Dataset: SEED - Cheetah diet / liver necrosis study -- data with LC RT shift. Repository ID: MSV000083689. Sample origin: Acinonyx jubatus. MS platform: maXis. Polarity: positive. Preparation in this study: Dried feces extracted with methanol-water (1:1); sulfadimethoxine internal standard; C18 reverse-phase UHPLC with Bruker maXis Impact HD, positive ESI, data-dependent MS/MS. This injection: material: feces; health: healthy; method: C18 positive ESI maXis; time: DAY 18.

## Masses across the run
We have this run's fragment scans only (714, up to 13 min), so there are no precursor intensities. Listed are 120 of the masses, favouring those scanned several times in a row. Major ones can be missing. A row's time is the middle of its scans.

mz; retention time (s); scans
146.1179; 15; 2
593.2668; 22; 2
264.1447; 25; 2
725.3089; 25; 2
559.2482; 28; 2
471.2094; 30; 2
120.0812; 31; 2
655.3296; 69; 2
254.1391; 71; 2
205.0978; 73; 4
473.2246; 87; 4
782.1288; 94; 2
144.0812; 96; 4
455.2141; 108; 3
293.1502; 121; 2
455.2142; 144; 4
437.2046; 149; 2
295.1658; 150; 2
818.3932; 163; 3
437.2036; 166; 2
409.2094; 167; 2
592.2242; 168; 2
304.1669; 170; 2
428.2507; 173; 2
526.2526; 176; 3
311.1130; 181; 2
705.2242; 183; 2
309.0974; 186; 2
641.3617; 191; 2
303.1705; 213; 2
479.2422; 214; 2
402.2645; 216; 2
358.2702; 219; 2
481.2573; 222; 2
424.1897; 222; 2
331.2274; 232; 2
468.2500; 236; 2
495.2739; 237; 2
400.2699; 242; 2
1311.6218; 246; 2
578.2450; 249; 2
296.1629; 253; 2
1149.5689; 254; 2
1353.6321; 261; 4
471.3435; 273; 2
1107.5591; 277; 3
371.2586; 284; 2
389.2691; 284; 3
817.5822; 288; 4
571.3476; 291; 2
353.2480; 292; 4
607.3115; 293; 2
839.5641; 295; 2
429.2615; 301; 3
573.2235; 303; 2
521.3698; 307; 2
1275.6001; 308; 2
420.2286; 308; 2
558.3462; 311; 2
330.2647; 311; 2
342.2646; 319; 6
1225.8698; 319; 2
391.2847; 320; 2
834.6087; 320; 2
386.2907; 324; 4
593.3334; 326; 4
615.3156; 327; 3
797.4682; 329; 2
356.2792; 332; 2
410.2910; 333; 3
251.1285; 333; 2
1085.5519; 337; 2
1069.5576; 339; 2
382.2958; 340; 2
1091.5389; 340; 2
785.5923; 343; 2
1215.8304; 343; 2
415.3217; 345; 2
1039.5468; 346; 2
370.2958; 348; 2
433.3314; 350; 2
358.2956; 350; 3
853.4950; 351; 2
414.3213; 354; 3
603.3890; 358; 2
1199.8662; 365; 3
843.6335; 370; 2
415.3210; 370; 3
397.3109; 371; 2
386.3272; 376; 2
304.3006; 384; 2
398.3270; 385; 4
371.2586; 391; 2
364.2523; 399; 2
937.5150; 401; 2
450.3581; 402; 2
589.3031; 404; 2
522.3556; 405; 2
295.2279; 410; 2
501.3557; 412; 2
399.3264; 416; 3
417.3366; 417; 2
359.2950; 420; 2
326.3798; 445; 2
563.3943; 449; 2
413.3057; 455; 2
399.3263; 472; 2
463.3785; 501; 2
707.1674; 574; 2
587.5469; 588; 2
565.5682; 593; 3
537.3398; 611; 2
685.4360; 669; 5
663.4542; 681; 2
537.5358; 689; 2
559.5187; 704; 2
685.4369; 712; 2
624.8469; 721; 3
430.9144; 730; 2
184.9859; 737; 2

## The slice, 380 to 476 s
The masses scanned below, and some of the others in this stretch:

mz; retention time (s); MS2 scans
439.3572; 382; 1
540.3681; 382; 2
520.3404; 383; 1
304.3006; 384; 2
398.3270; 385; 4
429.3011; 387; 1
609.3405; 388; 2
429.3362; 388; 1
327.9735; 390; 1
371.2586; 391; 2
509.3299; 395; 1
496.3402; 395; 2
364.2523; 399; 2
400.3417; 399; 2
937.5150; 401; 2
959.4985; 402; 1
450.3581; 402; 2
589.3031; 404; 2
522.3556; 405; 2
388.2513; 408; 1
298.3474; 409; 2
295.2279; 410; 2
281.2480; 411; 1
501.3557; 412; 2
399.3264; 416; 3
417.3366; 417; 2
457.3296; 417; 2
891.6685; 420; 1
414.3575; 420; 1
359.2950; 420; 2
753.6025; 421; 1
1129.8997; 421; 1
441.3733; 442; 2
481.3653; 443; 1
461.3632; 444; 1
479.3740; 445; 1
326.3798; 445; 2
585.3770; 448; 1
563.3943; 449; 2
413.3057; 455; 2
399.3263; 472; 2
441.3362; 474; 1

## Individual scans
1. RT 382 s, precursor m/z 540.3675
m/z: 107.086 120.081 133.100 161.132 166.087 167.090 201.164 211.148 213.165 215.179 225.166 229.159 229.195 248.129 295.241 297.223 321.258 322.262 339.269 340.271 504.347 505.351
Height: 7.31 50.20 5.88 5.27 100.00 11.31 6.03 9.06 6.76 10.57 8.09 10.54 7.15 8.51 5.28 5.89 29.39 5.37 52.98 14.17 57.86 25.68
Phe-DCA, C33H49NO5, [M+H]+, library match (level 2). SMILES C(c1ccccc1)C(NC(=O)CCC(C)C1CCC2C3CCC4CC(O)CCC4(C)C3CC(O)C12C)C(=O)O Alternative with the same formula: Phenylalanine conjugated chenodeoxycholic acid (CC(CCC(=O)NC(Cc1ccccc1)C(=O)O)C1CCC2C3C(O)CC4CC(O)CCC4(C)C3CCC12C).

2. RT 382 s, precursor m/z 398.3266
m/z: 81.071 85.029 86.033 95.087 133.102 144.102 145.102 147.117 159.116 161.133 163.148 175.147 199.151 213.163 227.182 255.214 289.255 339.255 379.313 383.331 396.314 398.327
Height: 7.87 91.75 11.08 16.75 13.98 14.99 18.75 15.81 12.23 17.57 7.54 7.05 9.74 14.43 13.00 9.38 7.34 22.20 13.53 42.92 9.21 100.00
Peaks explained: 339.255 C20H35O4+, 161.133 C12H17+, 145.102 C11H13+, 85.029 C4H5O2+. Lipid: CAR 16:1 (C23H43NO4, [M+H]+).

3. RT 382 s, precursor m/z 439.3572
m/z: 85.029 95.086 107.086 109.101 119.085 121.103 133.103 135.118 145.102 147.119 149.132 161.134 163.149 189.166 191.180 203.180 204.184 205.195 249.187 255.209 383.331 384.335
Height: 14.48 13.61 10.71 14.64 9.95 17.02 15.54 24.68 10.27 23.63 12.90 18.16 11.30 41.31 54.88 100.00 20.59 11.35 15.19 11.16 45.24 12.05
Composition C30H47O2+; not identified further. (p = 1.00) Likely class: Prenol lipids.

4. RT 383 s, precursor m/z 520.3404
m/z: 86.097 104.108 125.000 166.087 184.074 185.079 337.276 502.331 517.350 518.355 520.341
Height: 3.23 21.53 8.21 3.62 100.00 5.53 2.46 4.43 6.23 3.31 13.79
lysophosphatidylcholine; LPC 18:2; C26H50NO7P; [M+H]+.

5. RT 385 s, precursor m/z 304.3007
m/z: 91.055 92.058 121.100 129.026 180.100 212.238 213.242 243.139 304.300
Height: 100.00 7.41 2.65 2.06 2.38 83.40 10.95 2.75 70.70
Benzododecinium, CCCCCCCCCCCC[N+](C)(C)Cc1ccccc1 or a close isomer (C21H38N, [M]+). (p = 0.96) Likely class: Benzene and substituted derivatives.

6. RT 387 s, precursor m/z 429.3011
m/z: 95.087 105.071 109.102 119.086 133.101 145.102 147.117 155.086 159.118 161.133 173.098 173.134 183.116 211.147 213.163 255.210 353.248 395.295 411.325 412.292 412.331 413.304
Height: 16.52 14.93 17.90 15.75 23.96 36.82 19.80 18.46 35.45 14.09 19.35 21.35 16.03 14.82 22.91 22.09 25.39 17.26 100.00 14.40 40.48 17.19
Composition C27H41O4+; not identified further. (p = 0.97)

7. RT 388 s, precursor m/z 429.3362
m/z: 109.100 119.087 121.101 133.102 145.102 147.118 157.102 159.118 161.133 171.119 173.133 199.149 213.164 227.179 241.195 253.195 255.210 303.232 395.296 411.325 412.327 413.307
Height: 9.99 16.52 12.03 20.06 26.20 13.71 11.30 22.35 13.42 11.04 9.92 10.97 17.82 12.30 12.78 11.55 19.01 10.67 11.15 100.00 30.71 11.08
Assigned product ions: 411.325 C28H43O2+, 213.164 C16H21+, 159.118 C12H15+, 147.118 C11H15+, 145.102 C11H13+, 133.102 C10H13+. Composition C28H45O3+; not identified further. (p = 1.00)

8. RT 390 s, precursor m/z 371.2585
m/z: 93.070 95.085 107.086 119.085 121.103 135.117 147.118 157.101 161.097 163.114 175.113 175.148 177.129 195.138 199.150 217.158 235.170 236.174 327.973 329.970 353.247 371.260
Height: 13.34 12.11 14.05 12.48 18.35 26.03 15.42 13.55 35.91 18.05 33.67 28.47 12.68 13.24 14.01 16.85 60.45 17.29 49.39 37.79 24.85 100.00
Composition C24H35O3+; not identified further. (p = 1.00)

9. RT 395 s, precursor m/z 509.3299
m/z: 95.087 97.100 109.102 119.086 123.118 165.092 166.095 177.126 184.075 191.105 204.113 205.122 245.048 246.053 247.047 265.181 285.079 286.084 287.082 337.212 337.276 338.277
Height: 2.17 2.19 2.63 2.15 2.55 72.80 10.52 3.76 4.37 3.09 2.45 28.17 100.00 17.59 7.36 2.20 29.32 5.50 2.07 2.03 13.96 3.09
Likely formula C29H48O5S ([M+H]+, ion C29H49O5S+). (p = 0.87).
Structure candidates for C29H48O5S [M+H]+, most likely first:
  Cc1c(C)c2c(c(C)c1OS(=O)(=O)O)CCC(C)(C=CCC(C)CCCC(C)CCCC(C)C)O2 (in silico), p=10%
  something else, p=90%

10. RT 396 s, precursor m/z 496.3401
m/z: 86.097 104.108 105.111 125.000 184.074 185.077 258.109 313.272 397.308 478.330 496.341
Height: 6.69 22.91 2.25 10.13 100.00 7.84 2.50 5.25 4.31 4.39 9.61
Assigned ions: 184.074 C5H15NO4P+, 125.000 C2H6O4P+, 104.108 C5H14NO+. Fragments are those of a lysophosphatidylcholine. Mass fits LPC 16:0, C24H50NO7P, as [M+H]+.

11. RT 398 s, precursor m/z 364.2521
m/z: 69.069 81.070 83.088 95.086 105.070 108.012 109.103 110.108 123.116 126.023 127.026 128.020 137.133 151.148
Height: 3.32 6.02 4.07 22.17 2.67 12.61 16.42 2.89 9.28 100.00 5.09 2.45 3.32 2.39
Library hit: Tau-C16:0; C18H37NO4S; [M+H]+; CCCCCCCCCCCCCCCC(=O)NCCS(=O)(=O)O. Chain, branch and double-bond positions are not determined. Class: Lipids and lipid-like molecules > Fatty Acyls.

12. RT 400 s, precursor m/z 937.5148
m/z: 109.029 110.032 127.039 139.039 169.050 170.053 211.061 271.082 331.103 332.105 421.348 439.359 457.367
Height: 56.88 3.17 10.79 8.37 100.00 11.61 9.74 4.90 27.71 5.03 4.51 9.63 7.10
Composition C49H77O17+; not identified further. (p = 0.94) Likely class: Prenol lipids.

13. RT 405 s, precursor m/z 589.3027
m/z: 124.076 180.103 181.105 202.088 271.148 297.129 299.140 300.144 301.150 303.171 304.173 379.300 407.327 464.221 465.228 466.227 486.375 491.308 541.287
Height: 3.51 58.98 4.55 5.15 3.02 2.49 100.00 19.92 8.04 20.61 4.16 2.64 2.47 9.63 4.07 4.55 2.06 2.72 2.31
[M+H]+ of C33H40N4O6; a weak lead is C=CC1=C(C)C(Cc2[nH]c(Cc3[nH]c(C=C4NC(=O)C(C)=C4CC)c(C)c3CCC(=O)O)c(CCC(=O)O)c2C)NC1=O or something close to it. (p = 0.51) Likely class: Tetrapyrroles and derivatives.

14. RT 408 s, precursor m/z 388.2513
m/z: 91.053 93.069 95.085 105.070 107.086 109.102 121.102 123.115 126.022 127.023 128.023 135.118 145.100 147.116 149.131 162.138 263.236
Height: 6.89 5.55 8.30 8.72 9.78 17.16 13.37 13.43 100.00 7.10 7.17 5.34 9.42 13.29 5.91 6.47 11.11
Probably FA 18:2 amide of taurine, C20H37NO4S, as [M+H]+. (p = 0.78)

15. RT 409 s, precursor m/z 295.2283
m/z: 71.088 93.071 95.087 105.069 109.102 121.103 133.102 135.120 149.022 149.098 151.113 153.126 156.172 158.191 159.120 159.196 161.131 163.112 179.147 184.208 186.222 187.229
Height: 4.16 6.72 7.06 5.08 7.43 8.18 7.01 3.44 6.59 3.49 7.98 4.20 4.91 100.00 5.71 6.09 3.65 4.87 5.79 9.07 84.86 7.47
Best ion formula, uncertain: C18H31O3+. This scan alone may not settle the call. Some main peaks are unassigned, so the spectrum may be mixed.

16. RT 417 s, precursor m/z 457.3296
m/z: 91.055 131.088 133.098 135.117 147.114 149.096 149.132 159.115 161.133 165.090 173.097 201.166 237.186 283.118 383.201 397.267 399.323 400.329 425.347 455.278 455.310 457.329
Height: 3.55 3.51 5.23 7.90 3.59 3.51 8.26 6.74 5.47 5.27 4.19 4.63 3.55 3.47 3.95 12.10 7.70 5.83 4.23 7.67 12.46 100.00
Assigned product ions: 399.323 C25H44NaO2+, 161.133 C12H17+, 135.117 C10H15+. Likely formula C27H46O4 ([M+Na]+, ion C27H46NaO4+).

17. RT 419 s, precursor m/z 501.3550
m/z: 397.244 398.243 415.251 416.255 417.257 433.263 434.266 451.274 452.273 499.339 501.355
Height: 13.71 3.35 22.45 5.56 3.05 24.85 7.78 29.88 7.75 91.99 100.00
Composition C29H50NaO5+; not identified further. This ion alone may not settle the call.

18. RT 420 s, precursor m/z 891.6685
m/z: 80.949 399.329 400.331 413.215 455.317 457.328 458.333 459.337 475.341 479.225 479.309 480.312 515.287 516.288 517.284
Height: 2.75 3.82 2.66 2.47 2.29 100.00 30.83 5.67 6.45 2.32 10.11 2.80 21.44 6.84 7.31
Appears at about the same time as scan 16, and together they fit one molecule, C27H46O4, as [M+Na]+ there and [2M+Na]+ here. That would make the ion C54H92NaO8+.

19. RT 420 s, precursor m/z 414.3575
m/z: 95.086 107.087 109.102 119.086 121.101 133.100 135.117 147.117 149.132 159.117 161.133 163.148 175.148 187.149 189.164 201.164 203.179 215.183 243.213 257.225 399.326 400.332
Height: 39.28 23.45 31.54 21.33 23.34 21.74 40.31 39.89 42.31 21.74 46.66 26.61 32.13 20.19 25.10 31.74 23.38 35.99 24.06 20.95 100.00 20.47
Best ion formula, uncertain: C24H48NO4+. This scan alone may not settle the call. (p = 0.77)

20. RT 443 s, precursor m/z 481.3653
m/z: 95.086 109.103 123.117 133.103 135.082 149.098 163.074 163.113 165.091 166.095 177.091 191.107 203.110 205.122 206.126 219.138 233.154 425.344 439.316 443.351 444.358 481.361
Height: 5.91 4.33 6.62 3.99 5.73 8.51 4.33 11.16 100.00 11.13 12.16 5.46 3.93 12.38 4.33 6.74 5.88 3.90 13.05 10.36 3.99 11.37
Likely formula C30H50O3 ([M+Na]+, ion C30H50NaO3+). This scan alone may not settle the call. (p = 0.80)

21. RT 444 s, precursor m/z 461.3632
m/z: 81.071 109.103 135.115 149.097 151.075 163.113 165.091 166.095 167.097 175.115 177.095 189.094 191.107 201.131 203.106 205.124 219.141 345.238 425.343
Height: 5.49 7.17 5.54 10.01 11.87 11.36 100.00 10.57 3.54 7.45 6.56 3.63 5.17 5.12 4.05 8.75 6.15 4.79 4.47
[M+H]+ of C29H48O4; a weak lead is 13'-carboxy-alpha-tocopherol, Cc1c(C)c2c(c(C)c1O)CCC(C)(CCCC(C)CCCC(C)CCCC(C)C(=O)O)O2 or something close to it. (p = 0.51). Likely class: Prenol lipids. This scan alone may not settle the call.
Structure candidates for C29H48O4 [M+H]+, most likely first:
  13'-carboxy-alpha-tocopherol, Cc1c(C)c2c(c(C)c1O)CCC(C)(CCCC(C)CCCC(C)CCCC(C)C(=O)O)O2, p=33%
  CCCC(Oc1c(C)c(C)c2c(c1C)CCC(C)(CCCC(C)CCCC(C)C)O2)C(=O)O, p=3%
  Cc1c(C)c2c(c(C)c1O)CCC(C)(CCCC(C)CCCC(CCCC(C)C)C(=O)O)O2 (in silico), p=3%
  something else, p=61%

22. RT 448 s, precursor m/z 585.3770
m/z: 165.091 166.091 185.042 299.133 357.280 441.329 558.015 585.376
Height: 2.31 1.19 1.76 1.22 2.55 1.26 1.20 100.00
Likely formula C33H54O7 ([M+Na]+, ion C33H54NaO7+). (p = 0.91) Likely class: Steroids and steroid derivatives. This ion alone may not settle the call.

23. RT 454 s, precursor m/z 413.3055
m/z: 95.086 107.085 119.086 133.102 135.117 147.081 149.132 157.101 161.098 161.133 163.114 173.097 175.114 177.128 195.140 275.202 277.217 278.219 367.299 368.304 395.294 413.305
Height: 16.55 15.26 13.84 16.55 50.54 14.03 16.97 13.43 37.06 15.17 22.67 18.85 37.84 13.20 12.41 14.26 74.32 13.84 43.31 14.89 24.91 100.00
Likely formula C27H40O3 ([M+H]+, ion C27H41O3+). (p = 0.92). Likely class: Steroids and steroid derivatives.
Structure candidates for C27H40O3 [M+H]+, most likely first:
  CC(CCCC(C)C1CCC2C3C=CC4=CC(=O)CCC4(C)C3CCC12C)C(=O)O (in silico), p=15%
  COC(=O)CCCCC(C)C1CCC2C3C=CC4=CC(=O)CCC4(C)C3CCC12C, p=4%
  something else, p=81%

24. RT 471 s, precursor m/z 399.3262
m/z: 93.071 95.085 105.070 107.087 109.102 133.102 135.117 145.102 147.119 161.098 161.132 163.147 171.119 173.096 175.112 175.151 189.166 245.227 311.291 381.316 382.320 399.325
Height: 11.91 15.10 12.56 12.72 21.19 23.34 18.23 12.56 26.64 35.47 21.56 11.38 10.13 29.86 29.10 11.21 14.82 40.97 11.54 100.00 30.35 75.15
Composition C27H43O2+; not identified further. (p = 1.00). Likely class: Steroids and steroid derivatives.
Structure candidates, most likely first:
  CC(CCCC(C)(C)O)C1CCC2C3CC=C4CC(=O)C=CC4(C)C3CCC12C as [M+H]+, p=29%
  CC(C)C(O)CCC(C)C1CCC2C3C=CC4=CC(=O)CCC4(C)C3CCC12C as [M+H]+, p=11%
  9,10-seco-5,7,10(19),22-cholestatetraene-1,3-diol, C=C1C(=CC=C2CCCC3(C)C2CCC3C(C)C=CCC(C)C)CC(O)CC1O as [M+H]+, p=6%
  C=C(C)CCCC(C)C1CCC2C3C(O)CC4=CC(=O)CCC4(C)C3CCC12C as [M+H]+, p=3%
  7alpha,24-dihydroxycholest-4-en-3-one, CC(C)C(O)CCC(C)C1CCC2C3C(O)CC4=CC(=O)CCC4(C)C3CCC12C as [M+H-H2O]+, p=3%
  something else, p=48%

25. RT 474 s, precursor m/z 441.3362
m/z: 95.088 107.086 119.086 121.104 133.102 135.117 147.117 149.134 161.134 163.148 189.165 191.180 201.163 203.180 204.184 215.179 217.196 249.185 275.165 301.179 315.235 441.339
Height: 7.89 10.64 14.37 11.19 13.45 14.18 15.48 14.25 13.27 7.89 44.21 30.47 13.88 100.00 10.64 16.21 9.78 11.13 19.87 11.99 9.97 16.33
Fragment formulas: 275.165 C17H23O3+, 215.179 C16H23+, 203.180 C15H23+, 191.180 C14H23+, 189.165 C14H21+, 147.117 C11H15+. Composition C29H45O3+; not identified further. (p = 1.00)

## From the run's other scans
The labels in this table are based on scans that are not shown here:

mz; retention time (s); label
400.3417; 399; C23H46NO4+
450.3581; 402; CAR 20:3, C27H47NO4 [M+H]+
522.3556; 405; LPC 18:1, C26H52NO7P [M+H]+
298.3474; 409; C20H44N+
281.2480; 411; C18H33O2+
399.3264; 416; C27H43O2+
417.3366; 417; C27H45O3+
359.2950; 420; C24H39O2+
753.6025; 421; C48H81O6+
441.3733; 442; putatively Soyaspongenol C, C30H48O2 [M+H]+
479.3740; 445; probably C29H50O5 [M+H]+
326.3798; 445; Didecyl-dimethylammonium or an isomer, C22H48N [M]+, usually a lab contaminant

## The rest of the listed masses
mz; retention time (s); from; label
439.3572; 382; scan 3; C30H47O2+
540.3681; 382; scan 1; putatively Phe-DCA or an isomer, C33H49NO5 [M+H]+
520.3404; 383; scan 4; LPC 18:2, C26H50NO7P [M+H]+
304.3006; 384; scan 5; Benzododecinium or an isomer, C21H38N [M]+, usually a lab contaminant
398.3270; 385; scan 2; CAR 16:1, C23H43NO4 [M+H]+
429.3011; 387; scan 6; C27H41O4+
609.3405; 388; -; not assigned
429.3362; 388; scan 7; C28H45O3+
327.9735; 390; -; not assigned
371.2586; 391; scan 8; C24H35O3+
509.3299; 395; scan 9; probably C29H48O5S [M+H]+
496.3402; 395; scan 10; LPC 16:0, C24H50NO7P [M+H]+
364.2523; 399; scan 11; putatively Tau-C16:0 or an isomer, C18H37NO4S [M+H]+
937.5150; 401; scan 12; C49H77O17+
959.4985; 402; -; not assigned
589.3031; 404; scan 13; tentatively C=CC1=C(C)C(Cc2[nH]c(Cc3[nH]c(C=C4NC(=O)C(C)=C4CC)c(C)c3CCC(=O)O)c(CCC(=O)O)c2C)NC1=O or an isomer, C33H40N4O6 [M+H]+
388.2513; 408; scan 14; likely FA 18:2 amide of taurine, C20H37NO4S [M+H]+
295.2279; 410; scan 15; tentatively C18H31O3+ (the spectrum may be mixed)
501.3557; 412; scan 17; probably C29H50NaO5+
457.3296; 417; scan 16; probably C27H46O4 [M+Na]+
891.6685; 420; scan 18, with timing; probably [2M+Na]+ of the molecule that gives 457.3296 (C27H46O4)
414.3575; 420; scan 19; tentatively C24H48NO4+
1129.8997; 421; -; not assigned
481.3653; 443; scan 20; probably C30H50O3 [M+Na]+
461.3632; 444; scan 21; tentatively 13'-carboxy-alpha-tocopherol or an isomer, C29H48O4 [M+H]+
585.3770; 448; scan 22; probably C33H54O7 [M+Na]+
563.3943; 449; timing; probably [M+H]+ of the molecule that gives 585.3770 (C33H54O7)
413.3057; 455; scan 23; probably C27H40O3 [M+H]+
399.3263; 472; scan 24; C27H43O2+
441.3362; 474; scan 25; C29H45O3+

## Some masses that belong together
- At 417 s, 2 masses probably come from one molecule, C27H46O4: 457.3296 [M+Na]+ and 891.6685 [2M+Na]+.
- At 448 s, 2 masses probably come from one molecule, C33H54O7: 585.3770 [M+Na]+ and 563.3943 [M+H]+.